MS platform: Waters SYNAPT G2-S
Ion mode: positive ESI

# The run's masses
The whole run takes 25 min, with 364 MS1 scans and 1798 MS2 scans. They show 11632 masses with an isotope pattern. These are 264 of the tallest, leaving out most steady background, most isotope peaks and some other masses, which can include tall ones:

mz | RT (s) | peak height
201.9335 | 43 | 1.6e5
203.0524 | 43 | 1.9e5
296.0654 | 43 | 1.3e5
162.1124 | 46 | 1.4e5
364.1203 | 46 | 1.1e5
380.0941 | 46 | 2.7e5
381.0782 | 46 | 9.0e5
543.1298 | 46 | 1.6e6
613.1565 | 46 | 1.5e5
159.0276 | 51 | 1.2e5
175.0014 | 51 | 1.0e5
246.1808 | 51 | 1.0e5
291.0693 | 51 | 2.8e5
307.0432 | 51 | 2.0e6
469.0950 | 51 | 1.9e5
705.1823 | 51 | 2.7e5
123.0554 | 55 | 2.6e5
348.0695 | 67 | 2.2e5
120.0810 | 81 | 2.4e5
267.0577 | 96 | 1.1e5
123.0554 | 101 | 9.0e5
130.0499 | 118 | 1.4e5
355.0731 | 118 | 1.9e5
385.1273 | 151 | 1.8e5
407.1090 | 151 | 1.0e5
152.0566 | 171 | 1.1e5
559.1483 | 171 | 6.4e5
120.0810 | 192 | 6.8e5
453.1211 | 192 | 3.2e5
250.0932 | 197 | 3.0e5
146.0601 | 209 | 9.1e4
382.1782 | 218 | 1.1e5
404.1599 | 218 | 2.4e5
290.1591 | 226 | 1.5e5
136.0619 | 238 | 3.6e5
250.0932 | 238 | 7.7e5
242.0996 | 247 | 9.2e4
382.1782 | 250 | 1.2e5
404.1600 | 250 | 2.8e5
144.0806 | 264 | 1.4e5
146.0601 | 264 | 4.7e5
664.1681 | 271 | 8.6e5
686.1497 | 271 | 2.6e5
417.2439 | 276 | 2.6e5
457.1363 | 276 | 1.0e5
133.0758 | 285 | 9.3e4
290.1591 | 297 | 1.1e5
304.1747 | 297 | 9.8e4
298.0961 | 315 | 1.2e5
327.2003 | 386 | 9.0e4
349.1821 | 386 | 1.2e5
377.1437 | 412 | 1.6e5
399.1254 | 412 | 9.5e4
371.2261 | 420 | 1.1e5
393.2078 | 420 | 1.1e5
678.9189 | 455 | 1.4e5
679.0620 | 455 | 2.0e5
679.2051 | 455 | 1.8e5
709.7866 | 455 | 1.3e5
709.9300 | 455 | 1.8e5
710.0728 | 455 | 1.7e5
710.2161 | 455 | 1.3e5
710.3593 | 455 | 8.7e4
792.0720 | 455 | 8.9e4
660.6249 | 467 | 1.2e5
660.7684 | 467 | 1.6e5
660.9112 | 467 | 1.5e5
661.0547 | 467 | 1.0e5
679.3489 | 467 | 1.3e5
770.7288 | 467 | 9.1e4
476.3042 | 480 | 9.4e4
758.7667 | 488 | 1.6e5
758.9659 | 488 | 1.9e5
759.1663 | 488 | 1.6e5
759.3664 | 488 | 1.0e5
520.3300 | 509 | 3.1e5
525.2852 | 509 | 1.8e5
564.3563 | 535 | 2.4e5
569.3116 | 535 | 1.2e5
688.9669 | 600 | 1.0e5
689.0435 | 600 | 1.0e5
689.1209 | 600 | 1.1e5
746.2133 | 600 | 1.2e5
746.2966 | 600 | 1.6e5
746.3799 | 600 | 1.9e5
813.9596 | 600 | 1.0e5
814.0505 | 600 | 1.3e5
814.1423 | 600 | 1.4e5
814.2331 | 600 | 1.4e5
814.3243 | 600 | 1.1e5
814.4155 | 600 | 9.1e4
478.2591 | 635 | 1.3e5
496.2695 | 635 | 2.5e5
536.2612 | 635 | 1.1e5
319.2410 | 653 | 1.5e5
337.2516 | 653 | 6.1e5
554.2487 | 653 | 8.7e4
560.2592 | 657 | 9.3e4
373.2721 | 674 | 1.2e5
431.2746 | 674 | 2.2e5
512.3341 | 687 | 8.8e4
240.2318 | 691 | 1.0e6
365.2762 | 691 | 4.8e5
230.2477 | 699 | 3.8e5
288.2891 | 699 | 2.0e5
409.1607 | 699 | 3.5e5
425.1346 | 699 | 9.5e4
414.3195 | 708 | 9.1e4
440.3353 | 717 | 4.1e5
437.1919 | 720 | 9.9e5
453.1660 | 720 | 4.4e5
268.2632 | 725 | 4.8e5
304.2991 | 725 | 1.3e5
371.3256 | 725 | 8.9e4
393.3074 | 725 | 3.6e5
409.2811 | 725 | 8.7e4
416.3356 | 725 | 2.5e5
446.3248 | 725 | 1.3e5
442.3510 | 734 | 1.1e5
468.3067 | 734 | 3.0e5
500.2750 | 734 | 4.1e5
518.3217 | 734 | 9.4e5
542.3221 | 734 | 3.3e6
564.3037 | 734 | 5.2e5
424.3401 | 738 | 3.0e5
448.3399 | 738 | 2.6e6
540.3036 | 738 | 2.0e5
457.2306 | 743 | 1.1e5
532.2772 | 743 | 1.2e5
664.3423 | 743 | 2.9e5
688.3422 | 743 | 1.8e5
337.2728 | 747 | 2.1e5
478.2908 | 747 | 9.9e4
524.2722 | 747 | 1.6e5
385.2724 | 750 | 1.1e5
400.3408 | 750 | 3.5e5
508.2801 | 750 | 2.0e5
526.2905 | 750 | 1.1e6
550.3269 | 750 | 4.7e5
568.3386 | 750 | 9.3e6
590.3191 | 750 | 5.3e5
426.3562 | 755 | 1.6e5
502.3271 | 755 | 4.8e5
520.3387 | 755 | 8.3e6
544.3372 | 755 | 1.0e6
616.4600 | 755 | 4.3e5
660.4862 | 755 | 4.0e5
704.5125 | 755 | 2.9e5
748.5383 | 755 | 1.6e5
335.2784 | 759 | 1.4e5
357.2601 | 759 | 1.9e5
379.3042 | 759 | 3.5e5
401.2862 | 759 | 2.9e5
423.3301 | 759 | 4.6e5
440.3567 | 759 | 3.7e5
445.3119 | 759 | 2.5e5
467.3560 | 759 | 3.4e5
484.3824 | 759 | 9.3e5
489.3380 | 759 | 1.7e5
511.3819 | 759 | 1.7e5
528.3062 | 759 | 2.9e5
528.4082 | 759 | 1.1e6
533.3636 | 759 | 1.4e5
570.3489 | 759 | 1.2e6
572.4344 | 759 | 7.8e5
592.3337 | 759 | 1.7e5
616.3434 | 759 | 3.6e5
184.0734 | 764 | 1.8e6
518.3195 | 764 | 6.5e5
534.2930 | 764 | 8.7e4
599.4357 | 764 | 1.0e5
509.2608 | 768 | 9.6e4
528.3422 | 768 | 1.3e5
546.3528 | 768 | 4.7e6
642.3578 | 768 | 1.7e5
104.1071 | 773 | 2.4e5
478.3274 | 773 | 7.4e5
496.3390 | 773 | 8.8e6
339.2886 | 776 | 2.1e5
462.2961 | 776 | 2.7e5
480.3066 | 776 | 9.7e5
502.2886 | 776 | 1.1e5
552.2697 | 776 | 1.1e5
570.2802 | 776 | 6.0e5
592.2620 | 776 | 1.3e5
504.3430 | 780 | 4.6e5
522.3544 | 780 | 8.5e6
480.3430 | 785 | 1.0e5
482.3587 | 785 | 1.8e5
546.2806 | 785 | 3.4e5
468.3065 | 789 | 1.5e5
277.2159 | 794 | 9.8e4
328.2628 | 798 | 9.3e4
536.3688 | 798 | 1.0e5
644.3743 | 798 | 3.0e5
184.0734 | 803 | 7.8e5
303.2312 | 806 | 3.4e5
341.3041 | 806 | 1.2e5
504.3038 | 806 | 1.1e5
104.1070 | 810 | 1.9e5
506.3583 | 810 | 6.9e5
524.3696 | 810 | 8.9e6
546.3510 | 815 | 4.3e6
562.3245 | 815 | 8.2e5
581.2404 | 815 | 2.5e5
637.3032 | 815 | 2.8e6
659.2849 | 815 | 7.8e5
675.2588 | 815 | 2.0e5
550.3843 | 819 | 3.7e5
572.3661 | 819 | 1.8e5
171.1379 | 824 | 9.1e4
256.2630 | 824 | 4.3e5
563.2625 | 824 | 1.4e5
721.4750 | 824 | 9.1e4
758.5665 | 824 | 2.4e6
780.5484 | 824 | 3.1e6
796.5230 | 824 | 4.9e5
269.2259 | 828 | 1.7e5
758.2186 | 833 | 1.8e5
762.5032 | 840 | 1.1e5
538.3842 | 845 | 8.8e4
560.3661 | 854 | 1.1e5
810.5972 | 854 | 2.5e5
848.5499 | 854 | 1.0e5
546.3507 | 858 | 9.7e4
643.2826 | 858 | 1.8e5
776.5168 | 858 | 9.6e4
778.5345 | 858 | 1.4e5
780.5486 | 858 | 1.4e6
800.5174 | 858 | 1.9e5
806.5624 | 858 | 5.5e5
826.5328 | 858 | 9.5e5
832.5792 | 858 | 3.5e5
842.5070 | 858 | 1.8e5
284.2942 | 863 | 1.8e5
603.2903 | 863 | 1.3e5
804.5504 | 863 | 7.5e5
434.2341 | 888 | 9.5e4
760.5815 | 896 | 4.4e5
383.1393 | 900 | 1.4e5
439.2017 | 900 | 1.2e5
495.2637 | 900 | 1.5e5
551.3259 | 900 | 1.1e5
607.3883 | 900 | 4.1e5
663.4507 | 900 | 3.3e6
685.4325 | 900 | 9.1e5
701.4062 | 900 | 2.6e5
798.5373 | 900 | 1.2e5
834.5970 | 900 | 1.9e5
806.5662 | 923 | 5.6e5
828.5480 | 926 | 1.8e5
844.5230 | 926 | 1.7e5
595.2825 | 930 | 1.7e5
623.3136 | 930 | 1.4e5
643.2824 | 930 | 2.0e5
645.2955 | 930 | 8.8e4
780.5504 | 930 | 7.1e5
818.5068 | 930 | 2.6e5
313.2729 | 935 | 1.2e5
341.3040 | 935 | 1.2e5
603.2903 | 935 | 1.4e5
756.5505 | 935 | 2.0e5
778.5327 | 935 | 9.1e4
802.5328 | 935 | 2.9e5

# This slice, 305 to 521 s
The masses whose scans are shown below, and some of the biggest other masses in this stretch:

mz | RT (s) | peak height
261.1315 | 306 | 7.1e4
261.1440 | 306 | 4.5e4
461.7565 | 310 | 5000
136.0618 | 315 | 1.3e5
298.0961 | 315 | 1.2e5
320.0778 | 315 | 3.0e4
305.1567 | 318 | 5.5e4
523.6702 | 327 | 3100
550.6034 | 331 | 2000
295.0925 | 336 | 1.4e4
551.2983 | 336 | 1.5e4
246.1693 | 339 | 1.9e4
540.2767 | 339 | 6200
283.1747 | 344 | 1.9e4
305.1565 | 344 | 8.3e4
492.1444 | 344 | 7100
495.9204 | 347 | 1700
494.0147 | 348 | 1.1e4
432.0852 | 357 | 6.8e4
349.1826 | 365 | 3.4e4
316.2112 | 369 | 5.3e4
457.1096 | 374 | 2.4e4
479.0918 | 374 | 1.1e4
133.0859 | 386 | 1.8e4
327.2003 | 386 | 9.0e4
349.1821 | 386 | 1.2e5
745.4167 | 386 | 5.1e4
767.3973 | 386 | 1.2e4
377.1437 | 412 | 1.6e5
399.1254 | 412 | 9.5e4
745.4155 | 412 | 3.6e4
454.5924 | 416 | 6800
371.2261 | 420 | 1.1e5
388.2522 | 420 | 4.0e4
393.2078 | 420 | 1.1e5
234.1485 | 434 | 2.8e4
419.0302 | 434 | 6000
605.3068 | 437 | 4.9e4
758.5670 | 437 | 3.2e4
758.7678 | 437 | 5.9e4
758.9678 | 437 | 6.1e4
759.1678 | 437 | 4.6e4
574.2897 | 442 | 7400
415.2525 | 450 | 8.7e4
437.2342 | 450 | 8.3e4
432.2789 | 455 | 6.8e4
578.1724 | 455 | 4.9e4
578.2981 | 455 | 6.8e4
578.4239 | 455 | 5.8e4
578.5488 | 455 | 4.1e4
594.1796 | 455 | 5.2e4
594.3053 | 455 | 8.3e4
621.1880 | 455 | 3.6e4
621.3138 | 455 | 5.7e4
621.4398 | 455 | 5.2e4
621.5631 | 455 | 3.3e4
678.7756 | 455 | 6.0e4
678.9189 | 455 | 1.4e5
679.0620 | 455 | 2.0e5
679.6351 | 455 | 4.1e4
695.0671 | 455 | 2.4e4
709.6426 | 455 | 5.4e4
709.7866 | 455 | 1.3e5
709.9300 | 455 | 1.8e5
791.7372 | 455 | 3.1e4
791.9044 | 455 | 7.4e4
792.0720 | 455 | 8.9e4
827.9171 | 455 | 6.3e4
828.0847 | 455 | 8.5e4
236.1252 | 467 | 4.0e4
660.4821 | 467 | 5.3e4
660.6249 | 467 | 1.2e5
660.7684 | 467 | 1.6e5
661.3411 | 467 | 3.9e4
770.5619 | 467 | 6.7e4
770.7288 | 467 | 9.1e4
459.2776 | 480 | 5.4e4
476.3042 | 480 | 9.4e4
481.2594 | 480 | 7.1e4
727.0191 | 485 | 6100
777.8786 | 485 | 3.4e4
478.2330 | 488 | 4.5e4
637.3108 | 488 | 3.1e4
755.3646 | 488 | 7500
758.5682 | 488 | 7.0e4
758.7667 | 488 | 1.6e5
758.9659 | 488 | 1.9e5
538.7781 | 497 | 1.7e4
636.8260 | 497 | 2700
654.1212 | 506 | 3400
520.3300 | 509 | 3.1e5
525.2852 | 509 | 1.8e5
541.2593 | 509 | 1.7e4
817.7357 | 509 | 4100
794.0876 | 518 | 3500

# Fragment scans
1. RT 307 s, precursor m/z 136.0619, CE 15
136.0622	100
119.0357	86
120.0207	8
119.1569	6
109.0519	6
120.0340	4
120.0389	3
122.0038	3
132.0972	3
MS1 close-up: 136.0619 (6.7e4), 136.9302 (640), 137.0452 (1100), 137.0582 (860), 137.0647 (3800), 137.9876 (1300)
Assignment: Composition C5H6N5+; not identified further. (p = 0.98). Class: Imidazopyrimidines. May be an in-source fragment.
Assigned peaks:
  109.0519 = C4H5N4+ (HCN lost)
  119.0357 = C5H3N4+ (NH3 lost)
  136.0622 = precursor

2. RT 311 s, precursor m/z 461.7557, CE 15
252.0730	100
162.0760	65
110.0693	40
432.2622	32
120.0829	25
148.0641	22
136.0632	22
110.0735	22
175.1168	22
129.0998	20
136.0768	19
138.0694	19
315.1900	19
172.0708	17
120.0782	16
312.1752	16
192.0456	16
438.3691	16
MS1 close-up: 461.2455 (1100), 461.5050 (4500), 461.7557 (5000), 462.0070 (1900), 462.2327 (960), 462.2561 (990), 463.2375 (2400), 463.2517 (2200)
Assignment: Low-mass fragments fit 172.0708 C6H10N3O3+, 136.0768 C8H10NO+. Commonly read as 136.0768 (tyrosine immonium), though other structures fit. No confident formula. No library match. The spectrum may be mixed.

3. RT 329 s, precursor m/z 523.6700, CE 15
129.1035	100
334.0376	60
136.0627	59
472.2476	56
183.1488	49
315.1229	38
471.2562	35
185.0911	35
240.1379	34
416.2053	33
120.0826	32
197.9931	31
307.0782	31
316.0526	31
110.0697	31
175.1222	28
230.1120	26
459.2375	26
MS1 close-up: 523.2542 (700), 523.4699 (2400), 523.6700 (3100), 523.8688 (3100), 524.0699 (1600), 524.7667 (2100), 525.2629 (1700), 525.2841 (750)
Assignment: Low-mass fragments fit 129.1035 C6H13N2O+. No confident formula. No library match. The spectrum may be mixed.

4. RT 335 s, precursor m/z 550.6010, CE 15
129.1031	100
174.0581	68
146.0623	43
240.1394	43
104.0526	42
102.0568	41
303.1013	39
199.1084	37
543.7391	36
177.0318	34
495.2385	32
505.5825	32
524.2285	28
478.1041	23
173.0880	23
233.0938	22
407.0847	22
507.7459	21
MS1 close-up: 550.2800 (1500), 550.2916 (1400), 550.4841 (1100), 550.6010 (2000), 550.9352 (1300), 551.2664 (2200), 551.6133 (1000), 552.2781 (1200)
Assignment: Losses from the precursor: CH3NO to 505.5825. Low-mass fragments fit 129.1031 C6H13N2O+. No confident formula. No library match. The spectrum may be mixed.

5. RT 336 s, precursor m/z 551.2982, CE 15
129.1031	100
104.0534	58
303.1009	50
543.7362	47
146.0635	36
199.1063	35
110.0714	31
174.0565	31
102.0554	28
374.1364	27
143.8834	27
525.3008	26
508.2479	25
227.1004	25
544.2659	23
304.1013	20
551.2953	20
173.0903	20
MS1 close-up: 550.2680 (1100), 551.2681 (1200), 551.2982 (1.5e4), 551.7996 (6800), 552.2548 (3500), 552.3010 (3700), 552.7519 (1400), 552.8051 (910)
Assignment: Low-mass fragments fit 129.1031 C6H13N2O+, 102.0554 C4H8NO2+. No confident formula. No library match. The spectrum may be mixed.

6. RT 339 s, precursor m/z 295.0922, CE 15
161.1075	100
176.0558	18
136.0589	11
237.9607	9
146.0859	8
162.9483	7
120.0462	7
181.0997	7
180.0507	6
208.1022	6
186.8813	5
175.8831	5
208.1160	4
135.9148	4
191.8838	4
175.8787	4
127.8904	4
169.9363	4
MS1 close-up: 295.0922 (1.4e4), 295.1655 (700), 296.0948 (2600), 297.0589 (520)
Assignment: Composition C14H11N6O2+; not identified further. A better scan would help confirm this. Much of the strong signal is not assigned to this ion.

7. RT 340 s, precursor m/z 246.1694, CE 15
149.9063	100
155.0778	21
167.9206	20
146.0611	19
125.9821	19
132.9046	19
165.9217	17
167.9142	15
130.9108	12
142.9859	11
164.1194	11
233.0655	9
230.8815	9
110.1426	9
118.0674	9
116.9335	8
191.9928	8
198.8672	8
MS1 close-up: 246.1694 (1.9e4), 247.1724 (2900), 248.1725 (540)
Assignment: Ion formula probably C12H24NO4+. A better scan would help confirm this. Much of the strong signal is not assigned to this ion.

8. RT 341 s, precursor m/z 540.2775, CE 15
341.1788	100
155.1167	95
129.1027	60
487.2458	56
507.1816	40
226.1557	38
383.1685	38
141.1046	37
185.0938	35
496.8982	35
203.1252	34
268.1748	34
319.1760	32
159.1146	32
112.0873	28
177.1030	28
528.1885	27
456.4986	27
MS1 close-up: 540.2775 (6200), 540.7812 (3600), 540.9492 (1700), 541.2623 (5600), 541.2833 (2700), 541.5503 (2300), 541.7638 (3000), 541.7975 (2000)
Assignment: No confident formula. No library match. The spectrum may be mixed.

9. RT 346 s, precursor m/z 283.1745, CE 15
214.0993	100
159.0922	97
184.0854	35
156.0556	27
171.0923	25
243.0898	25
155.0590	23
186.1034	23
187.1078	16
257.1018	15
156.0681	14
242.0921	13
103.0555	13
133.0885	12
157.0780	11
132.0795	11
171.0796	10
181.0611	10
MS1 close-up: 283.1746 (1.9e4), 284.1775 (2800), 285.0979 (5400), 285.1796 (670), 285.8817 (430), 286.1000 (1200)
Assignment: No confident formula. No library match.

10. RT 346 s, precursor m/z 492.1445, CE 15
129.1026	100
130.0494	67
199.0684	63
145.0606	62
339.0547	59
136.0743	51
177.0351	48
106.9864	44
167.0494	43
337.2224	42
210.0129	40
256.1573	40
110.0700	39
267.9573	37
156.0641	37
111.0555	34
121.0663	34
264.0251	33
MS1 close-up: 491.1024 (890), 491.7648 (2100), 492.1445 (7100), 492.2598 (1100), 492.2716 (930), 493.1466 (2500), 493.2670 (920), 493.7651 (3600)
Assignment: Low-mass fragments fit 111.0555 C5H7N2O+. No confident formula. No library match. The spectrum may be mixed.

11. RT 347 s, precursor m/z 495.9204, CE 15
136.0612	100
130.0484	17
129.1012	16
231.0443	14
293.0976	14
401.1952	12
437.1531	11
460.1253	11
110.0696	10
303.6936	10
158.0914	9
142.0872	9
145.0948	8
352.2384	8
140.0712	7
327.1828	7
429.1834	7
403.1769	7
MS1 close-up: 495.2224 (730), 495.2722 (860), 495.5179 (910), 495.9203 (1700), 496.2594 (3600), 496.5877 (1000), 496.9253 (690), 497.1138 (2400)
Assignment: Low-mass fragments fit 142.0872 C7H12NO2+. No confident formula. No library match. The spectrum may be mixed.

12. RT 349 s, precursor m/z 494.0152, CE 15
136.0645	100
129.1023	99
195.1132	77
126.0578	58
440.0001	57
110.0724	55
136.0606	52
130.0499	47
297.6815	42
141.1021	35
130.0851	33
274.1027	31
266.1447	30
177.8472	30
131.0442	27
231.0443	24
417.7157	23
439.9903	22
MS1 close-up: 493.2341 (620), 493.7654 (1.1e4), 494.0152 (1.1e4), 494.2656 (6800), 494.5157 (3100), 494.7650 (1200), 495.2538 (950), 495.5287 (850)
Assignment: Low-mass fragments fit 130.0499 C5H8NO3+. No confident formula. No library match. The spectrum may be mixed.

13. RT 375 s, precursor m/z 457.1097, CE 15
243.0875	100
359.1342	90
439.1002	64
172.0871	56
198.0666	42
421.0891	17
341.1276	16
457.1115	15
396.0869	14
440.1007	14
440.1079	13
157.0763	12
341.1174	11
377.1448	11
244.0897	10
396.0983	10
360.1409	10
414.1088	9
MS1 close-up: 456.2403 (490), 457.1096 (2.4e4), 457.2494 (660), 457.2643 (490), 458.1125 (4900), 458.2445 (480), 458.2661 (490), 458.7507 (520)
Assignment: C17H22N4O9P+; most likely C17H21N4O9P as [M+H]+. No structure assigned. (p = 0.97).
Ranked candidates for C17H21N4O9P [M+H]+:
  0.29 flavin mononucleotide, Cc1cc2nc3c(O)nc(=O)nc-3n(CC(O)C(O)C(O)COP(=O)(O)O)c2cc1C
  0.06 Cc1cc2nc3c(=O)[nH]c(=O)nc-3n(CC(O)C(O)C(CO)OP(=O)(O)O)c2cc1C
  0.06 Cc1ccc2c(nc3c(=O)[nH]c(=O)nc-3n2CC(O)C(O)C(O)COP(=O)(O)O)c1C
  0.06 Cc1cc2nc3c(=O)[nH]c(=O)nc-3n(CC(O)C(OP(=O)(O)O)C(O)CO)c2cc1C
  0.05 Cc1cc2nc3c(=O)n(P(=O)(O)O)c(=O)nc-3n(CC(O)C(O)C(O)CO)c2cc1C
  0.48 something else
Assigned peaks:
  157.0763 = C10H9N2+
  172.0871 = C10H10N3+
  341.1276 = C15H22N2O5P+ (C2N2O4 lost)
  359.1342 = C17H19N4O5+ (H3PO4 lost)
  377.1448 = C17H21N4O6+ (HPO3 lost)
  396.0983 = C16H19N3O7P+ (CH3NO2 lost)
  414.1088 = C16H21N3O8P+ (HNCO lost)
  421.0891 = C17H18N4O7P+ (2 H2O lost)
  439.1002 = C17H20N4O8P+ (H2O lost)
  457.1115 = precursor

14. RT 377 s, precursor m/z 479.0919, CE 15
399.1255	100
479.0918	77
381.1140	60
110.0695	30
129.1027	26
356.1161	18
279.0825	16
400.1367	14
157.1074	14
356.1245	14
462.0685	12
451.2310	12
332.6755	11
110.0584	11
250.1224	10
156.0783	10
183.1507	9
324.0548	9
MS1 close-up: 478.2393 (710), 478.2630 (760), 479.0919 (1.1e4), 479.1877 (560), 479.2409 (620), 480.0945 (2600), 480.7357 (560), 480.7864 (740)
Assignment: Elutes with scan 13, and together they fit one molecule, C17H21N4O9P, as [M+H]+ there and [M+Na]+ here. [M+Na]+ of C17H21N4O9P; best candidate, uncertain: flavin mononucleotide, Cc1cc2nc3c(O)nc(=O)nc-3n(CC(O)C(O)C(O)COP(=O)(O)O)c2cc1C. (p = 0.58). Class: Pteridines and derivatives.
Ranked candidates for C17H21N4O9P [M+Na]+:
  0.58 flavin mononucleotide, Cc1cc2nc3c(O)nc(=O)nc-3n(CC(O)C(O)C(O)COP(=O)(O)O)c2cc1C
  0.04 Cc1cc2nc3c(=O)[nH]c(=O)nc-3n(CC(O)C(OP(=O)(O)O)C(O)CO)c2cc1C
  0.38 something else
Assigned peaks:
  110.0584 = C4H9NNaO+
  110.0695 = C3H9N3Na+
  129.1027 = C6H13N2O+
  157.1074 = C6H13N4O+
  399.1255 = C17H20N4NaO6+ (HPO3 lost)
  462.0685 = C17H18N3NaO9P+ (NH3 lost)
  479.0918 = precursor

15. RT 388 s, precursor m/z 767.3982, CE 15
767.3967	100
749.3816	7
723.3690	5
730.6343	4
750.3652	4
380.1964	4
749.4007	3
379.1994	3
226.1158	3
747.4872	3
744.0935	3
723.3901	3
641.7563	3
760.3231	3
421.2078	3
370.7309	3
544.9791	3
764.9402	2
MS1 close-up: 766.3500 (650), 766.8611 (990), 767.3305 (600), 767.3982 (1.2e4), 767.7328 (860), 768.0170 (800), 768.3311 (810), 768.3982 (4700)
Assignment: Ion formula probably C31H56N10NaO11+. This ion alone may not settle the call. The spectrum may be mixed.

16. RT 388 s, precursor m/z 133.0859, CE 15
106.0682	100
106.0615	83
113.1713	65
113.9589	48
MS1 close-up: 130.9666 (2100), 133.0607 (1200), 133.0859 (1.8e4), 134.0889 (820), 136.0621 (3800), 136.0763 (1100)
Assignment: Ion formula probably C6H13O3+. Much of the strong signal is not assigned to this ion.

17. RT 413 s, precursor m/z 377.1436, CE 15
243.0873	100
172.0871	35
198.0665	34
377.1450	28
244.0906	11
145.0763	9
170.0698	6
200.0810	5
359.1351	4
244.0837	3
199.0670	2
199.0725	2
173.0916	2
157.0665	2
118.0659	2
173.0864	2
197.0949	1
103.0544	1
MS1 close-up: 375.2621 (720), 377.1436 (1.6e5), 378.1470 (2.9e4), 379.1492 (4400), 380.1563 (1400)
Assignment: C17H20N4O6, seen as [M+H]+. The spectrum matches Riboflavin, OC(Cn1c2nc(=O)[nH]c(=O)c-2nc2cc(C)c(C)cc21)C(O)C(O)CO (MSI level 2).
Assigned peaks:
  172.0871 = C10H10N3+
  198.0665 = C11H8N3O+ (C6H13NO5 lost)
  200.0810 = C11H10N3O+ (C6H11NO5 lost)
  359.1351 = C17H19N4O5+ (H2O lost)
  377.1450 = precursor

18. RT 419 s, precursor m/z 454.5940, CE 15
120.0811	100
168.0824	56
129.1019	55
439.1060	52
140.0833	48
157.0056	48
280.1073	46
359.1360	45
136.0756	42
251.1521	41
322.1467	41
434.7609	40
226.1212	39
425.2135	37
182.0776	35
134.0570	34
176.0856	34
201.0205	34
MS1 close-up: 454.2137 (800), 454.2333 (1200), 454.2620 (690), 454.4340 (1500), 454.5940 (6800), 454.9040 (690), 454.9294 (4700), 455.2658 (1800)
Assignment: Low-mass fragments fit 120.0811 C8H10N+. Commonly read as 120.0811 (phenylalanine immonium), though other structures fit. No confident formula. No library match. The spectrum may be mixed.

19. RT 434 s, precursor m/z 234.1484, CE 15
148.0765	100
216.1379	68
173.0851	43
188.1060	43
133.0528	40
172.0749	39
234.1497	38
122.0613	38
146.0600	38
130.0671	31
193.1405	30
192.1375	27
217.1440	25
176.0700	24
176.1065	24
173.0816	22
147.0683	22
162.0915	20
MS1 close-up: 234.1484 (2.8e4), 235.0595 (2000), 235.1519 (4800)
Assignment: Composition C14H20NO2+; not identified further. (p = 0.94).
Assigned peaks:
  122.0613 = C7H8NO+ (C7H12O lost)
  146.0600 = C9H8NO+ (C5H12O lost)
  148.0765 = C9H10NO+ (C5H10O lost)
  162.0915 = C10H12NO+ (C4H8O lost)
  172.0749 = C11H10NO+
  176.0700 = C10H10NO2+ (C4H10 lost)
  176.1065 = C11H14NO+ (C3H6O lost)
  188.1060 = C12H14NO+ (C2H6O lost)
  192.1375 = C12H18NO+ (C2H2O lost)
  216.1379 = C14H18NO+ (H2O lost)
  234.1497 = precursor

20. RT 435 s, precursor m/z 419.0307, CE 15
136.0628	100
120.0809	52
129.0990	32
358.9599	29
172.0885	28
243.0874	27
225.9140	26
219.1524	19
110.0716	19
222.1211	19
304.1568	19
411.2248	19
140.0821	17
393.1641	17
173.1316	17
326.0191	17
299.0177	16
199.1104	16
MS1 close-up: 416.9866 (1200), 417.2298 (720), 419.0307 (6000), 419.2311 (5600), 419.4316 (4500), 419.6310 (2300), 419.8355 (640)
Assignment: Low-mass fragments fit 120.0809 C8H10N+. Commonly read as 120.0809 (phenylalanine immonium), though other structures fit. No confident formula. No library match. The spectrum may be mixed.

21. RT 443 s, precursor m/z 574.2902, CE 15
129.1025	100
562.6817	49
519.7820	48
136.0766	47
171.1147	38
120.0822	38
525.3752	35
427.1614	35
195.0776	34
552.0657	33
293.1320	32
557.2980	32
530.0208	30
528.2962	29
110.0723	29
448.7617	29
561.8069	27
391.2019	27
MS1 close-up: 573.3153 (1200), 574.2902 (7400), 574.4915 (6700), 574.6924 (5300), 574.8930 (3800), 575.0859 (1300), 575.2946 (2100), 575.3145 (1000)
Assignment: Low-mass fragments fit 136.0766 C8H10NO+. Commonly read as 136.0766 (tyrosine immonium), though other structures fit. No confident formula. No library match. The spectrum may be mixed.

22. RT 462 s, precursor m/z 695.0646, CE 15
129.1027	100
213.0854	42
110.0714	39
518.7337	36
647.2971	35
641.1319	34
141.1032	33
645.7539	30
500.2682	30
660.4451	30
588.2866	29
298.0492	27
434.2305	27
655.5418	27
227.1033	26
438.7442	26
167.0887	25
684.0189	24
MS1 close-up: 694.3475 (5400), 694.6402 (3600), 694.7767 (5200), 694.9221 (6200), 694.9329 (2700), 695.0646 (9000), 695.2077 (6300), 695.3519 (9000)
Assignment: Low-mass fragments fit 141.1032 C7H13N2O+. No confident formula. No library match. The spectrum may be mixed.

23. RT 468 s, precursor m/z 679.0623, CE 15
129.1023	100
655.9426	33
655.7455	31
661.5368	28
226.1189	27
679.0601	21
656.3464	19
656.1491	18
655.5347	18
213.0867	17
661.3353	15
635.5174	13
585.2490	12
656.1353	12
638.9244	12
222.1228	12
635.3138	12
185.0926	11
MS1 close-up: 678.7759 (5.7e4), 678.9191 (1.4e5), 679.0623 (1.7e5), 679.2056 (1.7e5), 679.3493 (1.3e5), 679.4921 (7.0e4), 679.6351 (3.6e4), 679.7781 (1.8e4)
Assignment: No confident formula. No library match. The spectrum may be mixed.

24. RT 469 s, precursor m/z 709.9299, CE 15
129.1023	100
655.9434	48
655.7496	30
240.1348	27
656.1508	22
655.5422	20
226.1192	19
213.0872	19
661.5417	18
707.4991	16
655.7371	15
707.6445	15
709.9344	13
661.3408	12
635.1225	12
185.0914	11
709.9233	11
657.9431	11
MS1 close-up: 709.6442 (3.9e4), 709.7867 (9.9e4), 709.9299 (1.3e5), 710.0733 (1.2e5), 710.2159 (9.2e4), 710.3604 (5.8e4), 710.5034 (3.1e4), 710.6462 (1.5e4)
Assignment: No confident formula. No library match. The spectrum may be mixed.

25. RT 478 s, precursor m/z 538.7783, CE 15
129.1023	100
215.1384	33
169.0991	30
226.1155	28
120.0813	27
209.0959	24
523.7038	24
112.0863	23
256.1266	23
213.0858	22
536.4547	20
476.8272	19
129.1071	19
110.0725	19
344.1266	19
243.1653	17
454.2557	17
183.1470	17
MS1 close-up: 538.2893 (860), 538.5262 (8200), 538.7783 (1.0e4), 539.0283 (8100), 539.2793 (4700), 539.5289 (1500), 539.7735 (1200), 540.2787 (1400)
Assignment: Low-mass fragments fit 120.0813 C8H10N+. Commonly read as 120.0813 (phenylalanine immonium), though other structures fit. No confident formula. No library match. The spectrum may be mixed.

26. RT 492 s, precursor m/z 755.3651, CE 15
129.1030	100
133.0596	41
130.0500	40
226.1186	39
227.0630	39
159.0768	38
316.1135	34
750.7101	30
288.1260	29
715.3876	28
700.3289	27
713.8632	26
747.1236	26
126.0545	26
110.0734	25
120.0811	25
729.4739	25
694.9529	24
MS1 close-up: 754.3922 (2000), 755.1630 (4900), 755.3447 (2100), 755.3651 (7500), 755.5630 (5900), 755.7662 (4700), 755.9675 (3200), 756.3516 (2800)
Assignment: Low-mass fragments fit 130.0500 C5H8NO3+, 129.1030 C6H13N2O+, 120.0811 C8H10N+. Commonly read as 120.0811 (phenylalanine immonium), though other structures fit. No confident formula. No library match. The spectrum may be mixed.

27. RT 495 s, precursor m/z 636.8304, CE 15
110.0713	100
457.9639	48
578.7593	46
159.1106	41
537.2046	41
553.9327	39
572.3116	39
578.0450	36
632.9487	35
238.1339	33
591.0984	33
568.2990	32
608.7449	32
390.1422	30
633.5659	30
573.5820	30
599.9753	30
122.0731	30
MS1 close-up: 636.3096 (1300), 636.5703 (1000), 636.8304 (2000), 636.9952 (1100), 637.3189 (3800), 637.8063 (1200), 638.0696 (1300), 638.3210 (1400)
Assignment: No confident formula. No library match. The spectrum may be mixed.

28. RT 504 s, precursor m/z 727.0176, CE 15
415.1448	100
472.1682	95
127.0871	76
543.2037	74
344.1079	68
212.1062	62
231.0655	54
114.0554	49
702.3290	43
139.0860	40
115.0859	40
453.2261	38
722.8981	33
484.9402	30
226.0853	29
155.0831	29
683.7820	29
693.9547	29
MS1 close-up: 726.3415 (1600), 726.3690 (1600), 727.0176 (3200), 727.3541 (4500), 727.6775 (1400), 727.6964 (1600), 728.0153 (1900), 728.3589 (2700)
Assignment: Low-mass fragments fit 115.0859 C5H11N2O+, 114.0554 C5H8NO2+. No confident formula. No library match. The spectrum may be mixed.

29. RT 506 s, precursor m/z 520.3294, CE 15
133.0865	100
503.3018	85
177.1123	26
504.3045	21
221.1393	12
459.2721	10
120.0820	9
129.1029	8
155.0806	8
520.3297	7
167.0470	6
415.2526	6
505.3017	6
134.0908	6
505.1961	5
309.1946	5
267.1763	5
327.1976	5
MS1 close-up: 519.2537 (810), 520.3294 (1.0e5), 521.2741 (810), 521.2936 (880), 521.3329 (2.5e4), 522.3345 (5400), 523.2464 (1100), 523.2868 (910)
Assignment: [M+NH4]+ of C22H46O12, probably undecaethylene glycol, OCCOCCOCCOCCOCCOCCOCCOCCOCCOCCOCCO. (p = 0.85).
Ranked candidates for C22H46O12 [M+NH4]+:
  0.85 undecaethylene glycol, OCCOCCOCCOCCOCCOCCOCCOCCOCCOCCOCCO
  0.15 something else
Assigned peaks:
  133.0865 = C6H13O3+ (piece *CCOCCOCCO)
  177.1123 = C8H17O4+ (piece *CCOCCOCCOCCO)
  221.1393 = C10H21O5+ (piece *CCOCCOCCOCCOCCO)
  267.1763 = C19H23O+
  415.2526 = C18H39O10+ (piece *OCCOCCOCCOCCOCCOCCOCCOCCOCCO)
  520.3297 = precursor

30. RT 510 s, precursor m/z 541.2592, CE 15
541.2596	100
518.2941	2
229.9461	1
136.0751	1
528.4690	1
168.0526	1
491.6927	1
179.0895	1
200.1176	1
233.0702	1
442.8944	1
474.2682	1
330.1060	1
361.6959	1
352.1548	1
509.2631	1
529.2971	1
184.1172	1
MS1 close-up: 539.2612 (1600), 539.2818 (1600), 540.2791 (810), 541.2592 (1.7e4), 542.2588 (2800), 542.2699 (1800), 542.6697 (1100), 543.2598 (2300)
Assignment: Appears at about the same time as scan 29, and the two masses fit one molecule, C22H46O12, as [M+NH4]+ there and [M+K]+ here. The ion is then C22H46KO12+.

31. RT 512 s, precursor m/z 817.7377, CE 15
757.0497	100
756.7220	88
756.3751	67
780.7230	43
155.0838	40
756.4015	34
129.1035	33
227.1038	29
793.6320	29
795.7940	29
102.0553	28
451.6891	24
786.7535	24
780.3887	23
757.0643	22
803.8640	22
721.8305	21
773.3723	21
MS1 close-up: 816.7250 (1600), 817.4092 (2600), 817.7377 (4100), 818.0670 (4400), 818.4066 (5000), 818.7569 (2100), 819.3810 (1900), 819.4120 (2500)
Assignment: Low-mass fragments fit 129.1035 C6H13N2O+, 102.0553 C4H8NO2+. No confident formula. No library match. The spectrum may be mixed.

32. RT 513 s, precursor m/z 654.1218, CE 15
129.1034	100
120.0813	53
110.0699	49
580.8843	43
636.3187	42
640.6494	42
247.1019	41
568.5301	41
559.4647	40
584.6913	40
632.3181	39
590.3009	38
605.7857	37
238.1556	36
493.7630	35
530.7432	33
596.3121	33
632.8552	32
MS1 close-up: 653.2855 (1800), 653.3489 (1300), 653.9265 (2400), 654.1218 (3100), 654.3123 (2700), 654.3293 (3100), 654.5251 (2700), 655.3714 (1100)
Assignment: Low-mass fragments fit 129.1034 C6H13N2O+, 120.0813 C8H10N+. Commonly read as 120.0813 (phenylalanine immonium), though other structures fit. No confident formula. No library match. The spectrum may be mixed.

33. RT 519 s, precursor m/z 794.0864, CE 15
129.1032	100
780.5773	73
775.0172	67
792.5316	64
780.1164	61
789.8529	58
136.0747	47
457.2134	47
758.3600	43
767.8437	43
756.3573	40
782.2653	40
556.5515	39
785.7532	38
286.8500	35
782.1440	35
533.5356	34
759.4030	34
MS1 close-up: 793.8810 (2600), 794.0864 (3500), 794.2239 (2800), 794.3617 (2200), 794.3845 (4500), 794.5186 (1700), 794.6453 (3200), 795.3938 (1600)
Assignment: [M+H]+ of C34H27N5O12S3, probably Durazol blue 4R (acid form), COc1cc(N=Nc2cc(S(=O)(=O)O)cc3cc(S(=O)(=O)O)cc(O)c23)c(C)cc1N=Nc1c(S(=O)(=O)O)cc2cc(Nc3ccccc3)ccc2c1O. Much of the strong signal is not assigned to this ion. The spectrum may be mixed.

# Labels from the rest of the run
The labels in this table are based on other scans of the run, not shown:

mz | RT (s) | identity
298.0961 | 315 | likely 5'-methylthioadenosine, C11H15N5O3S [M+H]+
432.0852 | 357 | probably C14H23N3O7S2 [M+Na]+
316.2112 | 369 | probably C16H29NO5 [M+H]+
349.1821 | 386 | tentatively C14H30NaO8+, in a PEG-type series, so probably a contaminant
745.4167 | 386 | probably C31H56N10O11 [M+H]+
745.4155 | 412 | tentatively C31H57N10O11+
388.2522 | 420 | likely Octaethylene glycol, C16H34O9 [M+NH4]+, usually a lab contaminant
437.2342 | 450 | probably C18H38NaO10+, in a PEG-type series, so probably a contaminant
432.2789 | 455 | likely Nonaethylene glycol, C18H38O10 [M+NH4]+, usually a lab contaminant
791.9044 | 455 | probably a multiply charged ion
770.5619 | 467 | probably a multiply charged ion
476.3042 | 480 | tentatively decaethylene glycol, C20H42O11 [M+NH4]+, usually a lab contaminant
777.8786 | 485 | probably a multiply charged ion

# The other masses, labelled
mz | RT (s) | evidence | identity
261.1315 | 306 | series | likely an ethoxylated polymer, one of a series with steps of C2H4O
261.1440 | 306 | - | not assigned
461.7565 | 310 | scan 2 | not assigned
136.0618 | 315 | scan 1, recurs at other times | C5H6N5+ (perhaps background, or a peak's tail)
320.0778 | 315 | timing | probably [M+Na]+ of the molecule that gives 298.0961 (likely 5'-methylthioadenosine)
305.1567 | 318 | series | likely an ethoxylated polymer, one of a series with steps of C2H4O
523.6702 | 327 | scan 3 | not assigned
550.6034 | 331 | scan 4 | not assigned
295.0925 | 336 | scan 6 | probably C14H11N6O2+ (the spectrum may be mixed)
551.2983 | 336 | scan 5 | not assigned
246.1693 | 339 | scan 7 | tentatively C12H24NO4+ (the spectrum may be mixed)
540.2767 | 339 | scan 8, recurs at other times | not assigned (perhaps background, or a peak's tail)
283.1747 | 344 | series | likely an ethoxylated polymer, one of a series with steps of C2H4O
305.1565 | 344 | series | likely an ethoxylated polymer, one of a series with steps of C2H4O
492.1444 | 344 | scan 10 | not assigned
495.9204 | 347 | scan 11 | not assigned
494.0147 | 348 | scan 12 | not assigned
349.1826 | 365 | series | likely an ethoxylated polymer, one of a series with steps of C2H4O
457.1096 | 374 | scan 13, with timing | probably [M+H]+ of the molecule that gives 479.0918 (tentatively flavin mononucleotide)
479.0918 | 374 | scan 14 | tentatively flavin mononucleotide, C17H21N4O9P [M+Na]+
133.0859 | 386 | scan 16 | tentatively C6H13O3+ (the spectrum may be mixed)
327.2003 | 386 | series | likely an ethoxylated polymer, one of a series with steps of C2H4O
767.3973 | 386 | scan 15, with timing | probably [M+Na]+ of the molecule that gives 745.4167 (C31H56N10O11)
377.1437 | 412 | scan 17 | putatively Riboflavin, C17H20N4O6 [M+H]+
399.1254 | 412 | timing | probably [M+Na]+ of the molecule that gives 377.1437 (putatively Riboflavin)
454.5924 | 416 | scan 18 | not assigned
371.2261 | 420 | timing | probably [M+H]+ of the molecule that gives 388.2522 (likely Octaethylene glycol), usually a lab contaminant
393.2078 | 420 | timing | probably [M+Na]+ of the molecule that gives 388.2522 (likely Octaethylene glycol), usually a lab contaminant
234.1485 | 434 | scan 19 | C14H20NO2+
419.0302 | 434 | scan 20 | not assigned
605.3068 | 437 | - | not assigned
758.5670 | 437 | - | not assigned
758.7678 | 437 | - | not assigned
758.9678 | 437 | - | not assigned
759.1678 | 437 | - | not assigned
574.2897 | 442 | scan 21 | not assigned
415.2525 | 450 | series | likely an ethoxylated polymer, one of a series with steps of C2H4O
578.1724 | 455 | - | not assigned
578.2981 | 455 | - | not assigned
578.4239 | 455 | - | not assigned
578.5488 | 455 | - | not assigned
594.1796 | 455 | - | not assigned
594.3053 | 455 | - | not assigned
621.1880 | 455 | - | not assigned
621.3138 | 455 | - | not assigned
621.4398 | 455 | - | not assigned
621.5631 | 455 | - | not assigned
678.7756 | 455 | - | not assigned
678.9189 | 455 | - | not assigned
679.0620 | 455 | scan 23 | not assigned
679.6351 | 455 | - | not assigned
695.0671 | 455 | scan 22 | not assigned
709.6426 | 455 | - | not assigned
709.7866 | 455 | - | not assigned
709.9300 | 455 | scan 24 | not assigned
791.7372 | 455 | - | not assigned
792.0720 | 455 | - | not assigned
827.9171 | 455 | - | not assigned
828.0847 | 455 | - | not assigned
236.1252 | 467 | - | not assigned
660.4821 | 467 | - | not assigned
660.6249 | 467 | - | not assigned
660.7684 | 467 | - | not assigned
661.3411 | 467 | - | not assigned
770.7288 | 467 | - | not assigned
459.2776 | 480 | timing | probably [M+H]+ of the molecule that gives 476.3042 (tentatively decaethylene glycol), usually a lab contaminant
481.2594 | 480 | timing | probably [M+Na]+ of the molecule that gives 476.3042 (tentatively decaethylene glycol), usually a lab contaminant
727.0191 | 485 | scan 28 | not assigned
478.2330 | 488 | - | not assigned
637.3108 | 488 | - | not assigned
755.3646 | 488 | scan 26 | not assigned
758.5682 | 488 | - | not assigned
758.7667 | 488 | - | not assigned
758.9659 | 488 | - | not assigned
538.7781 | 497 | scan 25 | not assigned
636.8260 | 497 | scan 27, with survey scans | probably an isotope peak of 636.3182
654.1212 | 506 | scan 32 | not assigned
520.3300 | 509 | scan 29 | likely undecaethylene glycol, C22H46O12 [M+NH4]+, usually a lab contaminant
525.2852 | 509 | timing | probably [M+Na]+ of the molecule that gives 520.3300 (likely undecaethylene glycol), usually a lab contaminant
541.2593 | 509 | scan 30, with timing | probably [M+K]+ of the molecule that gives 520.3300 (likely undecaethylene glycol), usually a lab contaminant
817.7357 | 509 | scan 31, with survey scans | probably an isotope peak of 817.3906
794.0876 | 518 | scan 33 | likely Durazol blue 4R (acid form), C34H27N5O12S3 [M+H]+ (the spectrum may be mixed)

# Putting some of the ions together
- At 315 s, 2 masses probably come from one molecule, likely 5'-methylthioadenosine (C11H15N5O3S): 298.0961 [M+H]+ and 320.0778 [M+Na]+.
- At 374 s, 2 masses probably come from one molecule, tentatively flavin mononucleotide (C17H21N4O9P): 479.0918 [M+Na]+ and 457.1096 [M+H]+.
- At 386 s, 2 masses probably come from one molecule, C31H56N10O11: 745.4167 [M+H]+ and 767.3973 [M+Na]+.
- At 412 s, 2 masses probably come from one molecule, putatively Riboflavin (C17H20N4O6): 377.1437 [M+H]+ and 399.1254 [M+Na]+.
- At 420 s, 3 masses probably come from one molecule, likely Octaethylene glycol (C16H34O9), usually a lab contaminant: 388.2522 [M+NH4]+, 371.2261 [M+H]+ and 393.2078 [M+Na]+.
- At 480 s, 3 masses probably come from one molecule, tentatively decaethylene glycol (C20H42O11), usually a lab contaminant: 476.3042 [M+NH4]+, 459.2776 [M+H]+ and 481.2594 [M+Na]+.
- At 509 s, 3 masses probably come from one molecule, likely undecaethylene glycol (C22H46O12), usually a lab contaminant: 520.3300 [M+NH4]+, 525.2852 [M+Na]+ and 541.2593 [M+K]+.